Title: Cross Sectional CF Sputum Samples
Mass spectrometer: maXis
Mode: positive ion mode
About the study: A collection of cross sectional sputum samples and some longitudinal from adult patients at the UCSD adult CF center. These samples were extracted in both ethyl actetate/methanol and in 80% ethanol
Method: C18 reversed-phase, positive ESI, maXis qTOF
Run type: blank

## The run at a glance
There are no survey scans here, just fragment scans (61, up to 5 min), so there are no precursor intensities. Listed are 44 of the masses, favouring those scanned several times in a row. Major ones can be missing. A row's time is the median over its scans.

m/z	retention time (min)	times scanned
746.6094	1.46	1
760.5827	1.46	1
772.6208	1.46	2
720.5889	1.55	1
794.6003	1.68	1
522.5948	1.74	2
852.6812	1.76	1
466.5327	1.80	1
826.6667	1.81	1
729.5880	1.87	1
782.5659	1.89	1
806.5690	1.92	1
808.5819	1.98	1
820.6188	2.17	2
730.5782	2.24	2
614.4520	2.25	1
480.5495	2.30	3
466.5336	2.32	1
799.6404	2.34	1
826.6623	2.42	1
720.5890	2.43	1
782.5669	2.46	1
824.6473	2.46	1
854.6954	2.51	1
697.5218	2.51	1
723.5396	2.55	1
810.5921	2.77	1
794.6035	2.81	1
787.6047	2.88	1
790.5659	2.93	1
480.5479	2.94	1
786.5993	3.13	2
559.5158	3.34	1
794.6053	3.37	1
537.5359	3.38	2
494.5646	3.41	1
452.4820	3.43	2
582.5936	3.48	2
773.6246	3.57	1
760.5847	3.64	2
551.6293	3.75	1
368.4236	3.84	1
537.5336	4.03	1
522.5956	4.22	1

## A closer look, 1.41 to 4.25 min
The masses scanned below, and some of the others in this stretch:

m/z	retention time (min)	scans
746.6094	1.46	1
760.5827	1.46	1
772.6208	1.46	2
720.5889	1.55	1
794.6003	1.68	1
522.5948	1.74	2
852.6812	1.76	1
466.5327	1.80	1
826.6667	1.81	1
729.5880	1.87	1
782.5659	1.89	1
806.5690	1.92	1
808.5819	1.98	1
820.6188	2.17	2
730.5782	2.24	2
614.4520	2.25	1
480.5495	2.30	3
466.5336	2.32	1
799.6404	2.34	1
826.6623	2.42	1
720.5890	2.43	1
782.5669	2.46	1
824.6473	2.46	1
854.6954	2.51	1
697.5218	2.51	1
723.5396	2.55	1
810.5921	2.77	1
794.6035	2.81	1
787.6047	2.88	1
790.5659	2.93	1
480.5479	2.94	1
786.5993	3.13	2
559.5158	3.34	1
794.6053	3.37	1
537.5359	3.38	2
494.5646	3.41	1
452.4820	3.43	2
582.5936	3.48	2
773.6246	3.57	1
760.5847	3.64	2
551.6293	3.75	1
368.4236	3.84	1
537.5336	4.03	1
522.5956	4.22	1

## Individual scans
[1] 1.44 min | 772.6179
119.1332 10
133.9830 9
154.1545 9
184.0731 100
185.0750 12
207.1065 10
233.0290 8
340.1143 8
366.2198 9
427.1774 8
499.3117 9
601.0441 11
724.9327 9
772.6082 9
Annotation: Level 3: PC O-36:2 | C44H86NO7P | [M+H]+.
Annotated peaks:
- 184.0731 C5H15NO4P+

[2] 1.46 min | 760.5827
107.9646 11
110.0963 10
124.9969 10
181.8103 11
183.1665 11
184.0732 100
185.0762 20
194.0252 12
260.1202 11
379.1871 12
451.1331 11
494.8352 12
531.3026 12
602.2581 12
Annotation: Level 3: PC 34:1 | C42H82NO8P | [M+H]+.
Annotated peaks:
- 110.0963 C7H12N+
- 184.0732 C5H15NO4P+
- 379.1871 C17H32O7P+

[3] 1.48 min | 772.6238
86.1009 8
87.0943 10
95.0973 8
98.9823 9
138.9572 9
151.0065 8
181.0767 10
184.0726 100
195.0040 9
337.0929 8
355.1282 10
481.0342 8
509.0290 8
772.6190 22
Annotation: ether phosphatidylcholine; PC O-36:2; C44H86NO7P; [M+H]+.
Annotated peaks:
- 184.0726 C5H15NO4P+
- 195.0040 C5H8O6P+
- 772.6190 precursor

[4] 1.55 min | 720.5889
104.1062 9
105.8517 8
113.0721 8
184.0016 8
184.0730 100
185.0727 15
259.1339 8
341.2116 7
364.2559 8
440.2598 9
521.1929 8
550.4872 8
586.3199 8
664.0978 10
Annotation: Lipid: PC O-32:0 (C40H82NO7P, [M+H]+). Only the total of carbons and double bonds is known.
Annotated peaks:
- 104.1062 C5H14NO+
- 184.0730 C5H15NO4P+
- 259.1339 C16H19O3+

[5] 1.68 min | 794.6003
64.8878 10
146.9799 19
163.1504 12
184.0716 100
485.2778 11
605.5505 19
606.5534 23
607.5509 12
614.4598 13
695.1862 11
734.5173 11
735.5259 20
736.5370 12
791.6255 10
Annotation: Best ion formula, uncertain: C46H85NO7P+. A better scan would help confirm this.

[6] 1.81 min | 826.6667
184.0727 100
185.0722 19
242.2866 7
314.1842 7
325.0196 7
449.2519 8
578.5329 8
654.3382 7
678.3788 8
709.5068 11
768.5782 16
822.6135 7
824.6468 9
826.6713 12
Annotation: [M+H]+ of PC O-40:3, C48H92NO7P (rule-based lipid annotation).
Annotated peaks:
- 184.0727 C5H15NO4P+
- 826.6713 precursor

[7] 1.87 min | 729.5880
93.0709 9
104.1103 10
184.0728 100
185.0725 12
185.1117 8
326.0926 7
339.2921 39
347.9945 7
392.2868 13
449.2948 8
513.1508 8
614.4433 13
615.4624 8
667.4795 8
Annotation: [M+H]+ of SM 36:2;O2, C41H81N2O6P (rule-based lipid annotation).
Annotated peaks:
- 93.0709 C7H9+
- 184.0728 C5H15NO4P+

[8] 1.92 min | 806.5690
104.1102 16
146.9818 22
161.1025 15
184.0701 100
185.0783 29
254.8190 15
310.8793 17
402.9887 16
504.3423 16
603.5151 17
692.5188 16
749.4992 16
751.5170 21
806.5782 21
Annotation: Best ion formula, uncertain: C46H81NO8P+.

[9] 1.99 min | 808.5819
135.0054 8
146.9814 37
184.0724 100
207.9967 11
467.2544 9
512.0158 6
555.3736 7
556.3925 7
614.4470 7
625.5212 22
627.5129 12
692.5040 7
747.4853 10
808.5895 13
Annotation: C46H83NO8P+; most likely C46H82NO8P as [M+H]+. No structure assigned.
Annotated peaks:
- 184.0724 C5H15NO4P+
- 467.2544 C25H40O6P+
- 625.5212 C41H69O4+
- 692.5040 C40H71NO6P+
- 808.5895 precursor

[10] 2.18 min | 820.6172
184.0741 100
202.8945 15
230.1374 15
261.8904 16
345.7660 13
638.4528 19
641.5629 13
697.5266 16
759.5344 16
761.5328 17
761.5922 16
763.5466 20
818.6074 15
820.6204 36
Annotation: A weak lead: PC O-40:6, C48H86NO7P, [M+H]+. A better scan would help confirm this.
Annotated peaks:
- 184.0741 C5H15NO4P+
- 230.1374 C11H20NO4+
- 638.4528 C36H65NO6P+
- 763.5466 C44H78NO7P+•
- 820.6204 precursor

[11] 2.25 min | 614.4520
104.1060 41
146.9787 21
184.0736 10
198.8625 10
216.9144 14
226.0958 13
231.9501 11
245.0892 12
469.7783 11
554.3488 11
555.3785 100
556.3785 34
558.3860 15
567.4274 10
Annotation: Probably LPC O-24:1, C32H66NO6P, as [M+Na]+.
Annotated peaks:
- 104.1060 C5H14NO+
- 555.3785 C29H57NaO6P+ (C3H9N lost)
- 558.3860 C28H58NNaO6P+ (C4H8 lost)

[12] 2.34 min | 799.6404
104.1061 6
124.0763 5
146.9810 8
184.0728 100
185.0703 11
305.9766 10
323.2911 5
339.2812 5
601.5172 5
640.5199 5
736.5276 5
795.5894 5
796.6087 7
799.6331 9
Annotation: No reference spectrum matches. No confident formula.

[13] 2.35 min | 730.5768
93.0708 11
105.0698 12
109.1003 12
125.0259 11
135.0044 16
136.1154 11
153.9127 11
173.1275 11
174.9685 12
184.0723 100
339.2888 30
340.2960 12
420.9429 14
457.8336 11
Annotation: Best ion formula, uncertain: C41H81NO7P+.
Annotated peaks:
- 93.0708 C7H9+
- 105.0698 C8H9+
- 109.1003 C8H13+
- 184.0723 C5H15NO4P+
- 339.2888 C21H39O3+

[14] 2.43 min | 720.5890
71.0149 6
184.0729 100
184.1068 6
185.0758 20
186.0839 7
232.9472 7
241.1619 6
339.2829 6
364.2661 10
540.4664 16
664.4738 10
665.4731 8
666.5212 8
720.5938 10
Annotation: ether phosphatidylcholine; PC O-32:0; C40H82NO7P; [M+H]+.
Annotated peaks:
- 184.0729 C5H15NO4P+
- 720.5938 precursor

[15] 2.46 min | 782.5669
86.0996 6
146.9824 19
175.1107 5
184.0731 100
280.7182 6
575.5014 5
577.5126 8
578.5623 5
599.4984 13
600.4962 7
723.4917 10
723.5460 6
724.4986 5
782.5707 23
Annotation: Probably PC 36:4, C44H80NO8P, as [M+H]+.
Annotated peaks:
- 175.1107 C12H15O+
- 184.0731 C5H15NO4P+
- 575.5014 C37H67O4+
- 600.4962 C38H66NO4+
- 723.4917 C41H72O8P+ (C3H9N lost)
- 782.5707 precursor

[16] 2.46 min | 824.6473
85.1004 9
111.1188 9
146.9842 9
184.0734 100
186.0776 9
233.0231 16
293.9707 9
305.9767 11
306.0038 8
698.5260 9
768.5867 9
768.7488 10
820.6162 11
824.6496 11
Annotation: A weak lead: PC O-40:4, C48H90NO7P, [M+H]+.
Annotated peaks:
- 85.1004 C6H13+
- 146.9842 C4H4O4P+
- 184.0734 C5H15NO4P+
- 768.5867 C44H83NO7P+ (C4H8 lost)
- 824.6496 precursor

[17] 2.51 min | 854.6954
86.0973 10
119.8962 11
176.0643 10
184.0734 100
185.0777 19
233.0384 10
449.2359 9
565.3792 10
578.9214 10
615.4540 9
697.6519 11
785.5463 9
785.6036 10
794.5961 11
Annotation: Level 3: PC O-42:3 | C50H96NO7P | [M+H]+.
Annotated peaks:
- 86.0973 C5H12N+
- 184.0734 C5H15NO4P+
- 697.6519 C47H85O3+

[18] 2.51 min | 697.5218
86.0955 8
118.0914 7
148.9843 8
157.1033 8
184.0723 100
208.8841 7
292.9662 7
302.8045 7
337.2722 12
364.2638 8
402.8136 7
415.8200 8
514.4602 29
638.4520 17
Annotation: A weak lead: SM 34:4;O2, C39H73N2O6P, [M+H]+. A better scan would help confirm this.
Annotated peaks:
- 86.0955 C5H12N+
- 184.0723 C5H15NO4P+
- 337.2722 C21H37O3+
- 364.2638 C25H34NO+
- 514.4602 C34H60NO2+
- 638.4520 C36H65NO6P+ (C3H9N lost)

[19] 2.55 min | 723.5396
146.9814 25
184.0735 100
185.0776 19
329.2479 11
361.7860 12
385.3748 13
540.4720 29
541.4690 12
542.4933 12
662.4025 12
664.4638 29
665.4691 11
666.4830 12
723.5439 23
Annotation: A weak lead: SM 36:5;O2, C41H75N2O6P, [M+H]+. A better scan would help confirm this.
Annotated peaks:
- 184.0735 C5H15NO4P+
- 329.2479 C22H33O2+
- 542.4933 C36H64NO2+
- 666.4830 C38H69NO6P+ (C3H7N lost)
- 723.5439 precursor

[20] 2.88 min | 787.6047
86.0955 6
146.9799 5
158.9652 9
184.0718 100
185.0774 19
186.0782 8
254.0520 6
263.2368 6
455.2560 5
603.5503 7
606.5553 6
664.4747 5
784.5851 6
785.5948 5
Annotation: Best ion formula, uncertain: C44H85NO8P+. The selected precursor is its M+1 isotope peak.

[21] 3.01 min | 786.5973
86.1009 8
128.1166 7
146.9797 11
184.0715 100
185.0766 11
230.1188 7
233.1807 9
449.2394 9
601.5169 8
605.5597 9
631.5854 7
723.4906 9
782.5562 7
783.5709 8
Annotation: The ion is C44H85NO8P+.

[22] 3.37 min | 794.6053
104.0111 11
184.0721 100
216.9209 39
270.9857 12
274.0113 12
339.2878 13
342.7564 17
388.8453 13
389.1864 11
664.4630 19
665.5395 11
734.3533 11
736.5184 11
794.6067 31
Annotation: ether phosphatidylcholine; PC O-38:5; C46H84NO7P; [M+H]+.
Annotated peaks:
- 184.0721 C5H15NO4P+
- 274.0113 C9H9NO7P+
- 339.2878 C21H39O3+
- 389.1864 C22H30O4P+
- 794.6067 precursor

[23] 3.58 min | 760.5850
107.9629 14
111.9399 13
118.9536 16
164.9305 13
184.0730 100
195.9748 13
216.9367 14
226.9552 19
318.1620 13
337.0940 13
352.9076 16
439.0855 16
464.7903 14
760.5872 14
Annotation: [M+H]+ of PC 34:1, C42H82NO8P (rule-based lipid annotation).
Annotated peaks:
- 118.9536 C2O4P+
- 184.0730 C5H15NO4P+
- 760.5872 precursor

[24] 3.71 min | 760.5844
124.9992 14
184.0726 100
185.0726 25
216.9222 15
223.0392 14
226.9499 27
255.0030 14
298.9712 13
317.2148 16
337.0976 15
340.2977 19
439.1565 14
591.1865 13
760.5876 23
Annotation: Lipid: PC 34:1 (C42H82NO8P, [M+H]+).
Annotated peaks:
- 124.9992 C2H6O4P+
- 184.0726 C5H15NO4P+
- 317.2148 C23H27N+•
- 760.5876 precursor

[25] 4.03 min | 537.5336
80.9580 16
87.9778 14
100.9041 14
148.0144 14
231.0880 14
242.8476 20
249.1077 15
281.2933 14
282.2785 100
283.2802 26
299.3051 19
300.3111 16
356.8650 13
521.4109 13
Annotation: Best ion formula, uncertain: C34H69N2O2+.

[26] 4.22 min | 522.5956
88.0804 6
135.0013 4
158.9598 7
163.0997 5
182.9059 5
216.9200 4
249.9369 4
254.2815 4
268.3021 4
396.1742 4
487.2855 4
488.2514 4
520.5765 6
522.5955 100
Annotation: Best ion formula, uncertain: C36H76N+.

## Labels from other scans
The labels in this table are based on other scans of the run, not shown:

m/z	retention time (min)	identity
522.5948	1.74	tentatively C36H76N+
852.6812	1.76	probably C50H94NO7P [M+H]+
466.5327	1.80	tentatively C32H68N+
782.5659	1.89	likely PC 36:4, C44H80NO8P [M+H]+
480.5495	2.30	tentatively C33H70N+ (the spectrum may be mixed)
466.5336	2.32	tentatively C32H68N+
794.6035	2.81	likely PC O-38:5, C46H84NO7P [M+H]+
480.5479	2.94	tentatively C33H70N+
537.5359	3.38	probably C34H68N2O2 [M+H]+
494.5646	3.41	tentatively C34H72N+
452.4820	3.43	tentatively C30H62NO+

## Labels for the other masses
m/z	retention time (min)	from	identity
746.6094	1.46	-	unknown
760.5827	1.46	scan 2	PC 34:1, C42H82NO8P [M+H]+
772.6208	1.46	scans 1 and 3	PC O-36:2, C44H86NO7P [M+H]+
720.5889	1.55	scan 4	PC O-32:0, C40H82NO7P [M+H]+
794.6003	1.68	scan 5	tentatively C46H85NO7P+
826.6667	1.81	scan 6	PC O-40:3, C48H92NO7P [M+H]+
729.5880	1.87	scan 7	SM 36:2;O2, C41H81N2O6P [M+H]+
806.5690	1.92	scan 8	tentatively C46H81NO8P+
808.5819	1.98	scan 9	probably C46H82NO8P [M+H]+
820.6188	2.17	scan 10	tentatively PC O-40:6, C48H86NO7P [M+H]+
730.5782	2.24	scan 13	tentatively C41H81NO7P+
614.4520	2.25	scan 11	likely LPC O-24:1, C32H66NO6P [M+Na]+
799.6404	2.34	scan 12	unknown
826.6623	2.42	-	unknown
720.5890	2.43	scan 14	PC O-32:0, C40H82NO7P [M+H]+
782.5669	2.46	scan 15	likely PC 36:4, C44H80NO8P [M+H]+
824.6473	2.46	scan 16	tentatively PC O-40:4, C48H90NO7P [M+H]+
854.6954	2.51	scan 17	PC O-42:3, C50H96NO7P [M+H]+
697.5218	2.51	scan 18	tentatively SM 34:4;O2, C39H73N2O6P [M+H]+
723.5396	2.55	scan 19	tentatively SM 36:5;O2, C41H75N2O6P [M+H]+
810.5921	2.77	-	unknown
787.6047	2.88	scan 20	perhaps an isotope peak of C44H85NO8P+
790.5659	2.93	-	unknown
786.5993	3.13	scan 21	probably C44H85NO8P+
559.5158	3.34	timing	probably [M+Na]+ of the molecule that gives 537.5359 (C34H68N2O2)
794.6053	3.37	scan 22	PC O-38:5, C46H84NO7P [M+H]+
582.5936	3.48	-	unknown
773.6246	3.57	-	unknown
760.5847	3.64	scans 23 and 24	PC 34:1, C42H82NO8P [M+H]+
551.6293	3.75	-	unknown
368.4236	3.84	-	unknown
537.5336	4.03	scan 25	tentatively C34H69N2O2+
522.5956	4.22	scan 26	tentatively C36H76N+

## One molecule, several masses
- At 3.38 min, 2 masses probably come from one molecule, C34H68N2O2: 537.5359 [M+H]+ and 559.5158 [M+Na]+.